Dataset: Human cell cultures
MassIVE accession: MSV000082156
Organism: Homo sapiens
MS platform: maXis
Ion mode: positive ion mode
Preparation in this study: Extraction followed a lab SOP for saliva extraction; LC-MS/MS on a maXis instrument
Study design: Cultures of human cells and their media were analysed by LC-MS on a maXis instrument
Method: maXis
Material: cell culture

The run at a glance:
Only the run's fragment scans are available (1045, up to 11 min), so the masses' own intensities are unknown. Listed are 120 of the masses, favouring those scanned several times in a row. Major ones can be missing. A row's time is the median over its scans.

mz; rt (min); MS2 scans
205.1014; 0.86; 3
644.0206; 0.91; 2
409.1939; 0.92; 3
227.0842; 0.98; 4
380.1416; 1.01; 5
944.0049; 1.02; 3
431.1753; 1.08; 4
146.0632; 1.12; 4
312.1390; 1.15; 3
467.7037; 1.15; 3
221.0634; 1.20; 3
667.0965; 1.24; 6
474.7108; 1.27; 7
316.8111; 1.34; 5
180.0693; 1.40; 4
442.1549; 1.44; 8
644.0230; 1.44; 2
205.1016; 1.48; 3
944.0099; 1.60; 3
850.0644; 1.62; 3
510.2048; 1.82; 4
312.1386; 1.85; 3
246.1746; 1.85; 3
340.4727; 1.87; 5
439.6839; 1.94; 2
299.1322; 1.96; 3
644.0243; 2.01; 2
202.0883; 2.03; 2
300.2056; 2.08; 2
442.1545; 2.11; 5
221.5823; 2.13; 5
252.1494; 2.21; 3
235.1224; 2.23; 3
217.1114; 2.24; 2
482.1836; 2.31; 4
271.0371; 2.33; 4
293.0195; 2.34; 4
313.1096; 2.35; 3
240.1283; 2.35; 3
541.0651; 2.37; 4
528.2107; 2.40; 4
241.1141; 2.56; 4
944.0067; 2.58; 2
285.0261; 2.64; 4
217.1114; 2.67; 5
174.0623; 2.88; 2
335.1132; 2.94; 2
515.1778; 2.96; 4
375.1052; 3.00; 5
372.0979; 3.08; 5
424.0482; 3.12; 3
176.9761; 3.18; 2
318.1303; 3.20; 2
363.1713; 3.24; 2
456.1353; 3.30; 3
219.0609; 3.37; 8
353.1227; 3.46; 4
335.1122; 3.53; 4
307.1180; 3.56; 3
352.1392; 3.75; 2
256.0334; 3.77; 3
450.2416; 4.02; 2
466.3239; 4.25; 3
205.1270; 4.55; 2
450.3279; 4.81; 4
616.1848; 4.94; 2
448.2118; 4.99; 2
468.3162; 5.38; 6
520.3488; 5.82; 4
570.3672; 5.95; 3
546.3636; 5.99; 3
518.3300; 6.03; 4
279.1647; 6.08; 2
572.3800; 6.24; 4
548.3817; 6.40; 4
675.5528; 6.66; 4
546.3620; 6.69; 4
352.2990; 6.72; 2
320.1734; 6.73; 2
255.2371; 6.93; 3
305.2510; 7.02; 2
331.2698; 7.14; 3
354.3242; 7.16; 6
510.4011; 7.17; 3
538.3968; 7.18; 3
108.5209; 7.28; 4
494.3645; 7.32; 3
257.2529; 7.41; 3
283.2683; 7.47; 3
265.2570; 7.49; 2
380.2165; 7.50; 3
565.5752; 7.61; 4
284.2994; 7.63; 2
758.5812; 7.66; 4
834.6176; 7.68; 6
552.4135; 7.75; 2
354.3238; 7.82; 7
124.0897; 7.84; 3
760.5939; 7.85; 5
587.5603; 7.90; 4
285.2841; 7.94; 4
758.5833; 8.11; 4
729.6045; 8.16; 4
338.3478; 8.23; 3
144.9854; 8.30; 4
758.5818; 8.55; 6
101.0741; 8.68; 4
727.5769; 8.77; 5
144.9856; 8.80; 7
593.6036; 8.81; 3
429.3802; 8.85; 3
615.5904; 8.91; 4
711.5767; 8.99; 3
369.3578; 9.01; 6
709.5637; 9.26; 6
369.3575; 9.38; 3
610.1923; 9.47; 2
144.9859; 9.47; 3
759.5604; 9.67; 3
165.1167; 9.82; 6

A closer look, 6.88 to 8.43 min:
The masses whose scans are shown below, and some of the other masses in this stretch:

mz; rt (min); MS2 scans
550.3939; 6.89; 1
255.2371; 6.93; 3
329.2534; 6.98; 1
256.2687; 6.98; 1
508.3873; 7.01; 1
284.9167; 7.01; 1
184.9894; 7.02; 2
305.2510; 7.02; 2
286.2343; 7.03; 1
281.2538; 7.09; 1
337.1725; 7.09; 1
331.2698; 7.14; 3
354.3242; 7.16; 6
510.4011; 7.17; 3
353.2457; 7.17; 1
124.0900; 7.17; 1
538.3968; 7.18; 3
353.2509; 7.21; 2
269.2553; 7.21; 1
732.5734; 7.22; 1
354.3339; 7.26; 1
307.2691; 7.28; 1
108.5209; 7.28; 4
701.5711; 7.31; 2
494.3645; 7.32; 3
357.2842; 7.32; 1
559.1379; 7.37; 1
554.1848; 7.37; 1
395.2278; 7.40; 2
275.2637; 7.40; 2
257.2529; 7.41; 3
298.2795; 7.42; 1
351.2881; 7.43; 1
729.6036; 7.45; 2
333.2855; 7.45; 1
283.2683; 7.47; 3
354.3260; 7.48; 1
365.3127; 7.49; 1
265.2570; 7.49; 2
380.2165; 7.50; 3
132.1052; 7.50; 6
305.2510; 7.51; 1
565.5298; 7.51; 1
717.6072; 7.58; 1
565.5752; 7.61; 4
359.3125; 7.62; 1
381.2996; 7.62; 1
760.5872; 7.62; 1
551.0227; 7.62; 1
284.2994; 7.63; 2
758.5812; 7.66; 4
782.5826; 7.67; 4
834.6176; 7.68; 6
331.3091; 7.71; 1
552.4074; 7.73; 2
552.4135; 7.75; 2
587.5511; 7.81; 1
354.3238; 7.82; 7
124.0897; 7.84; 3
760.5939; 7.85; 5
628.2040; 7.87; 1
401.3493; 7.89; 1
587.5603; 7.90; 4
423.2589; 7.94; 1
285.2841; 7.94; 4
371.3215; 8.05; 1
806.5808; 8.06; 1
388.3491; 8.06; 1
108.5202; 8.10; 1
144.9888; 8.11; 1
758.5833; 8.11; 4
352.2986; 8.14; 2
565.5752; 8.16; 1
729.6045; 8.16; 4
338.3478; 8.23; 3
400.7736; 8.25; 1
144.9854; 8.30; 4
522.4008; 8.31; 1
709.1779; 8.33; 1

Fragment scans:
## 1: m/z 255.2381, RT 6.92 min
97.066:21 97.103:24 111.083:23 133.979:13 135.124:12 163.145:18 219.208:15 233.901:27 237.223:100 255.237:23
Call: Unknown.

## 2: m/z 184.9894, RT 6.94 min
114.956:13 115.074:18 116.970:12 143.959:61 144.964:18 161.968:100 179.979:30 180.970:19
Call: Likely inorganic or metal-containing ion. This scan alone may not settle the call.

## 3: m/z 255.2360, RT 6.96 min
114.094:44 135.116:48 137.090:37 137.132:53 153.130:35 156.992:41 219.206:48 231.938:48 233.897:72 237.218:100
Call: Ion formula probably C16H31O2+. This spectrum alone may not be enough to confirm it. Much of the strong signal is not assigned to this ion.

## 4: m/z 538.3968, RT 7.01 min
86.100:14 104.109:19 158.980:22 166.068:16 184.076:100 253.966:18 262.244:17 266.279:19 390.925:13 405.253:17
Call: Likely the lipid LPC 19:0 (C27H56NO7P, [M+H]+). This scan alone may not settle the call.
Annotated peaks: 166.068: C12H8N+ | 104.109: C5H14NO+

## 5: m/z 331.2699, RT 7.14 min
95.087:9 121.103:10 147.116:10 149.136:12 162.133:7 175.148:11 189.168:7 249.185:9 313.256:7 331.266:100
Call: Neutral losses: H2O to 313.256. Low-mass fragments fit 121.103 C9H13+, 95.087 C7H11+.

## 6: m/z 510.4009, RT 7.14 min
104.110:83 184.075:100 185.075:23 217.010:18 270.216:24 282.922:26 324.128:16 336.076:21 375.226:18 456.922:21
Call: Ion formula probably C26H57NO6P+. This scan alone may not settle the call.

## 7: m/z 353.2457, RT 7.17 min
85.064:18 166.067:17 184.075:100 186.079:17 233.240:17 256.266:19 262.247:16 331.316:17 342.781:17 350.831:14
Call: Tentative formulas, best first: C19H33N2O4+, score 0.09.

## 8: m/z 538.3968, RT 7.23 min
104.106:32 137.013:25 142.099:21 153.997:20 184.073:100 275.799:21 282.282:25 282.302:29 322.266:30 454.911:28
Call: Ion C27H57NO7P+, likely [M+H]+ of C27H56NO7P; structure open. This scan alone may not settle the call.
Annotated peaks: 282.282: C18H36NO+ | 184.073: C5H15NO4P+ | 104.106: C5H14NO+

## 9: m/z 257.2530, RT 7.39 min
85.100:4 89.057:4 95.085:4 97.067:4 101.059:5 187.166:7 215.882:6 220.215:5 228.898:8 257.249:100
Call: Unknown.

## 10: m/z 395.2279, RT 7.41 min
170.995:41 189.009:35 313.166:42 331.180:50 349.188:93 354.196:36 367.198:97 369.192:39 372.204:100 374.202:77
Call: Neutral losses: C2H4 to 367.198, C2H6O to 349.188.

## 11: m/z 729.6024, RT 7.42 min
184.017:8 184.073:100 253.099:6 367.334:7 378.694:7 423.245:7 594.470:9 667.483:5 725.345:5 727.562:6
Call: Ion formula probably C41H82N2O6P+. This scan alone may not settle the call.
Annotated peaks: 184.073: C5H15NO4P+ | 184.017: C7H7NO3P+

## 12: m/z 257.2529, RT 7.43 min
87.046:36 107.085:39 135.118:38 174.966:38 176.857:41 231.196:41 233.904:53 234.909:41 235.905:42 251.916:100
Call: No confident match or formula.

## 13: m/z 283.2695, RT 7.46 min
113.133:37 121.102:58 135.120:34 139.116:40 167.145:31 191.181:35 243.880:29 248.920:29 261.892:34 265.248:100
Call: Not annotated.

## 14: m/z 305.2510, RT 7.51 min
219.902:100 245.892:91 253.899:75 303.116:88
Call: Ion formula C18H34NaO2+; adduct and structure open. Another ion of the same compound would help confirm this.

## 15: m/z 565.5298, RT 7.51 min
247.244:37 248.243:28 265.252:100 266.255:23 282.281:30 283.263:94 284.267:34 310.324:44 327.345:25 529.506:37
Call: Ion formula probably C36H69O4+. This scan alone may not settle the call.

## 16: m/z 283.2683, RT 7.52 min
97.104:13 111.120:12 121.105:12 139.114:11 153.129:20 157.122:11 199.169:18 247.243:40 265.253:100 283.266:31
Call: Ion formula probably C18H35O2+. This scan alone may not settle the call.
Annotated peaks: 283.266: C18H35O2+ (precursor) | 265.253: C18H33O+ (loss of H2O) | 247.243: C18H31+ (loss of 2 H2O) | 199.169: C12H23O2+ (loss of C6H12) | 157.122: C9H17O2+ (loss of C9H18) | 153.129: C10H17O+ (loss of C8H18O) | 139.114: C9H15O+ (loss of C9H20O)

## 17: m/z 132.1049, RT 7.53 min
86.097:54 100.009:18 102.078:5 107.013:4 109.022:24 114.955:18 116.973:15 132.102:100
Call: Ion C6H14NO2+, likely [M+H]+ of C6H13NO2; structure open.

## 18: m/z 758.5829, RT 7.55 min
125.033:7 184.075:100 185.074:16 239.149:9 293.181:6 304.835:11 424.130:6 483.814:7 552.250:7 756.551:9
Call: Likely the lipid PC 34:2 (C42H80NO8P, [M+H]+). This scan alone may not settle the call.

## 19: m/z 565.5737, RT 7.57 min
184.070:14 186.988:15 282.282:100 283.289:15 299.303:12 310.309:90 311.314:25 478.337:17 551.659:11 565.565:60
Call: Tentatively N-[2-(hexadecanoylamino)ethyl]octadecanamide, CCCCCCCCCCCCCCCCCC(=O)NCCNC(=O)CCCCCCCCCCCCCCC or a related isomer (C36H72N2O2, [M+H]+). This scan alone may not settle the call.
Annotated peaks: 565.565: C36H73N2O2+ (precursor) | 310.309: C20H40NO+ | 282.282: C18H36NO+

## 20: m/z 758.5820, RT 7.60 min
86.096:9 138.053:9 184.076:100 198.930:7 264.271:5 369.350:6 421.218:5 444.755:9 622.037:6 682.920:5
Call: Likely the lipid PC 34:2 (C42H80NO8P, [M+H]+). This scan alone may not settle the call.
Annotated peaks: 369.350: C27H45+ | 264.271: C18H34N+ | 86.096: C5H12N+

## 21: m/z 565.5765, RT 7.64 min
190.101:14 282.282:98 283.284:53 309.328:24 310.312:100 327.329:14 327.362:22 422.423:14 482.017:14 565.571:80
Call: Tentatively N-[2-(hexadecanoylamino)ethyl]octadecanamide, CCCCCCCCCCCCCCCCCC(=O)NCCNC(=O)CCCCCCCCCCCCCCC or a related isomer (C36H72N2O2, [M+H]+). This scan alone may not settle the call.
Annotated peaks: 565.571: C36H73N2O2+ (precursor) | 327.362: C22H47O+ | 327.329: C21H43O2+ | 310.312: C20H40NO+ | 309.328: C20H41N2+ | 282.282: C18H36NO+

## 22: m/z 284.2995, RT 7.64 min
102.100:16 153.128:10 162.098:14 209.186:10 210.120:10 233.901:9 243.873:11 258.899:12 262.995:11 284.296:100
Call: Ion formula probably C18H38NO+. This scan alone may not settle the call.

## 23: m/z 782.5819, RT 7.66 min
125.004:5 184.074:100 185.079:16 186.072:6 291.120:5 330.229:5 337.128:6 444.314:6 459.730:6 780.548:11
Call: A weak lead: PC 36:4, C44H80NO8P, [M+H]+.
Annotated peaks: 330.229: C17H32NO5+ | 184.074: C5H15NO4P+

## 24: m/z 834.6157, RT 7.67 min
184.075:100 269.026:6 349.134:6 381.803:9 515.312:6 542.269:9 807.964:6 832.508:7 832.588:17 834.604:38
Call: A weak lead: PC 40:6, C48H84NO8P, [M+H]+. This scan alone may not settle the call.
Annotated peaks: 834.604: C48H85NO8P+ (precursor) | 515.312: C27H48O7P+

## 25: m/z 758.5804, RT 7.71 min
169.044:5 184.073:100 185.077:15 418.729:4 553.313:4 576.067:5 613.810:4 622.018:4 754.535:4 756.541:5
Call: Ion formula probably C42H81NO8P+.
Annotated peaks: 184.073: C5H15NO4P+

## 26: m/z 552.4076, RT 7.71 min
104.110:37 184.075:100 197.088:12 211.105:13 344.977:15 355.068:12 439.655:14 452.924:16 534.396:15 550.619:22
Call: A weak lead: LPC 20:0, C28H58NO7P, [M+H]+.

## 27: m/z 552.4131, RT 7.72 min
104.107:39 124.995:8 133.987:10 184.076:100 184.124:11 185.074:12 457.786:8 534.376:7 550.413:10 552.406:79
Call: A weak lead: LPC 20:0, C28H58NO7P, [M+H]+. This scan alone may not settle the call.
Annotated peaks: 552.406: C28H59NO7P+ (precursor) | 104.107: C5H14NO+

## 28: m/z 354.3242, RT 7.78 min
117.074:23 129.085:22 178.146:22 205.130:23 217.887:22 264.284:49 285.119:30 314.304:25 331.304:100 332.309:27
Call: Not annotated.

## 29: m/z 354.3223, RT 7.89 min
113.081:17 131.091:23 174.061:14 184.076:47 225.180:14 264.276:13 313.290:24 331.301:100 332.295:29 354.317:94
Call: Low-mass fragments fit 113.081 C4H9N4+.

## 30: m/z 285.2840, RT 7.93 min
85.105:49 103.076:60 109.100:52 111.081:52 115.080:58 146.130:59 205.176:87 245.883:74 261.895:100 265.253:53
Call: Unknown.

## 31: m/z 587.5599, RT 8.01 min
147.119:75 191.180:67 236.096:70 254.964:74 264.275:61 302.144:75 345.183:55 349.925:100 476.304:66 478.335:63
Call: Ion formula C36H72N2NaO2+; adduct and structure open. Another ion of the same compound would help confirm this.

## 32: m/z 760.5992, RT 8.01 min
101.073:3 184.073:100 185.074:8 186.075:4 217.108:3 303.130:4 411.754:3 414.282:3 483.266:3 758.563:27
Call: Likely the lipid PC 34:1 (C42H82NO8P, [M+H]+). This scan alone may not settle the call.
Annotated peaks: 184.073: C5H15NO4P+

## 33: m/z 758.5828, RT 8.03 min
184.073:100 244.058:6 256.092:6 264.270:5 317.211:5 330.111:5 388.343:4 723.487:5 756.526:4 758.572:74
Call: Likely the lipid PC 34:2 (C42H80NO8P, [M+H]+). This scan alone may not settle the call.
Annotated peaks: 758.572: C42H81NO8P+ (precursor) | 388.343: C22H46NO4+ | 317.211: C20H29O3+ | 264.270: C18H34N+ | 244.058: C6H15NO7P+ | 184.073: C5H15NO4P+

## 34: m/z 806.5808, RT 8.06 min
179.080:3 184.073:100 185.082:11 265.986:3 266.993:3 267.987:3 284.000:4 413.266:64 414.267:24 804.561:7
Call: A weak lead: PC 38:6, C46H81NO8P, [M]+.
Annotated peaks: 185.082: C9H13O4+ | 184.073: C5H15NO4P+

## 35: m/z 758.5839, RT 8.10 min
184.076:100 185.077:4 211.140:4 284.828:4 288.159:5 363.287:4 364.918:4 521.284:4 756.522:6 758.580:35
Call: A weak lead: SM 36:4;O3, C41H77N2O7P, [M+NH4]+.

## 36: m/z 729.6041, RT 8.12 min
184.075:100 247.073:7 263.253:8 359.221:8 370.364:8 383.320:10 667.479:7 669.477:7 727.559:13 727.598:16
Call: Likely the lipid SM 36:2;O2 (C41H81N2O6P, [M+H]+). This scan alone may not settle the call.

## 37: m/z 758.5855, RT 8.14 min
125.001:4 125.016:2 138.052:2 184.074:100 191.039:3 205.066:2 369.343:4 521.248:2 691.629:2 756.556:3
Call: A weak lead: SM 36:4;O3, C41H77N2O7P, [M+NH4]+.

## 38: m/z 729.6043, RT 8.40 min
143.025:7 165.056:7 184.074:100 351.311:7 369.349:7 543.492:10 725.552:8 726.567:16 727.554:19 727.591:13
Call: Ion C41H82N2O6P+, likely [M+H]+ of C41H81N2O6P; structure open. This scan alone may not settle the call.
Annotated peaks: 543.492: C33H68O3P+ (loss of C8H14N2O3) | 369.349: C22H45N2O2+ | 184.074: C5H15NO4P+ | 165.056: C9H9O3+

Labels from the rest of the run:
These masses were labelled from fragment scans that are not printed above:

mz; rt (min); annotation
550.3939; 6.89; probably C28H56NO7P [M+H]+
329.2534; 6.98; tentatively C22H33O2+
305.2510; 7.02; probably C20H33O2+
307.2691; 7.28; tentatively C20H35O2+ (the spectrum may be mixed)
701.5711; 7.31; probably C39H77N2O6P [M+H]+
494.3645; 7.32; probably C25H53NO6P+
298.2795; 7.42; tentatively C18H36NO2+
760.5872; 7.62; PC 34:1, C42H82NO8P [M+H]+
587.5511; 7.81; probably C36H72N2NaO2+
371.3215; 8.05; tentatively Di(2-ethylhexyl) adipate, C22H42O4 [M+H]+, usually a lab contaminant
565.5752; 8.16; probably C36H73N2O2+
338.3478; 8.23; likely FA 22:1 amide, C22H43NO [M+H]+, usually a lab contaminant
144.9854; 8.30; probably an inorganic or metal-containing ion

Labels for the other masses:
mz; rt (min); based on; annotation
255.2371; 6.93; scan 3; tentatively C16H31O2+ (the spectrum may be mixed)
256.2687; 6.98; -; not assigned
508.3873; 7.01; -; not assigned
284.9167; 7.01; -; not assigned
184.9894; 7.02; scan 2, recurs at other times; probably an inorganic or metal-containing ion (perhaps background, or a peak's tail)
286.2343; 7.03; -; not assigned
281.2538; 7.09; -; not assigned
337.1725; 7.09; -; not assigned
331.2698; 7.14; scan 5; not assigned
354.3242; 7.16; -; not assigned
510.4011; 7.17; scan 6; tentatively C26H57NO6P+
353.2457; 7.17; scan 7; not assigned
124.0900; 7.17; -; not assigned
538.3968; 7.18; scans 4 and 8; likely LPC 19:0, C27H56NO7P [M+H]+
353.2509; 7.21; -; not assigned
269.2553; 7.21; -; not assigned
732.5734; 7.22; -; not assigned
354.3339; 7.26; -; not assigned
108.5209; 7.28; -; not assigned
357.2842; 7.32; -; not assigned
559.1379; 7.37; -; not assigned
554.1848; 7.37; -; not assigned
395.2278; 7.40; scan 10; not assigned
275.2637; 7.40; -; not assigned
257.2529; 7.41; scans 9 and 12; not assigned
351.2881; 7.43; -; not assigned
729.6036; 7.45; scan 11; tentatively C41H82N2O6P+
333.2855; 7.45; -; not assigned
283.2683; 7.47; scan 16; tentatively C18H35O2+
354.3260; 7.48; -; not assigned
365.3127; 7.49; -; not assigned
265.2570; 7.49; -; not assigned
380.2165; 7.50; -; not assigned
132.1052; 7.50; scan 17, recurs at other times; probably C6H13NO2 [M+H]+ (perhaps background, or a peak's tail)
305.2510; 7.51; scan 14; probably C18H34NaO2+
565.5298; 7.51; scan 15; tentatively C36H69O4+
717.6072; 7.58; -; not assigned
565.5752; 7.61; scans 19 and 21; tentatively N-[2-(hexadecanoylamino)ethyl]octadecanamide or an isomer, C36H72N2O2 [M+H]+, usually a lab contaminant
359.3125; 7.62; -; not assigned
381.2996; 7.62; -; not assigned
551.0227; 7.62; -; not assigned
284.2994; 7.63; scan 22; tentatively C18H38NO+
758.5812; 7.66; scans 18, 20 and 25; likely PC 34:2, C42H80NO8P [M+H]+
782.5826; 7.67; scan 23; tentatively PC 36:4, C44H80NO8P [M+H]+
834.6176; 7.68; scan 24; tentatively PC 40:6, C48H84NO8P [M+H]+
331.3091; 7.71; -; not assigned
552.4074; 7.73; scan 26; tentatively LPC 20:0, C28H58NO7P [M+H]+
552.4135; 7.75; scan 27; tentatively LPC 20:0, C28H58NO7P [M+H]+
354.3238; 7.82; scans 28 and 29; not assigned
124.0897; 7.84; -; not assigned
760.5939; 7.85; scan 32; likely PC 34:1, C42H82NO8P [M+H]+
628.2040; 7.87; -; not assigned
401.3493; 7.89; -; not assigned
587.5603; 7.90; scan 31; probably C36H72N2NaO2+
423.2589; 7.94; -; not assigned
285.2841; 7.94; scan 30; not assigned
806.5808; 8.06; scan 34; tentatively PC 38:6, C46H81NO8P [M]+
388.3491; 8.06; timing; probably [M+NH4]+ of the molecule that gives 371.3215 (tentatively Di(2-ethylhexyl) adipate), usually a lab contaminant
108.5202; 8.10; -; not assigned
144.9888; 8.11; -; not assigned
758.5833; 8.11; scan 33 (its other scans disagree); likely PC 34:2, C42H80NO8P [M+H]+
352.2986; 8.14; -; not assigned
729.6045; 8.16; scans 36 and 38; likely SM 36:2;O2, C41H81N2O6P [M+H]+
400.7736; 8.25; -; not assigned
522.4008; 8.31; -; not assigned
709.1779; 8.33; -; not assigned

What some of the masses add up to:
- At 8.05 min, 2 masses probably come from one molecule, tentatively Di(2-ethylhexyl) adipate (C22H42O4), usually a lab contaminant: 371.3215 [M+H]+ and 388.3491 [M+NH4]+.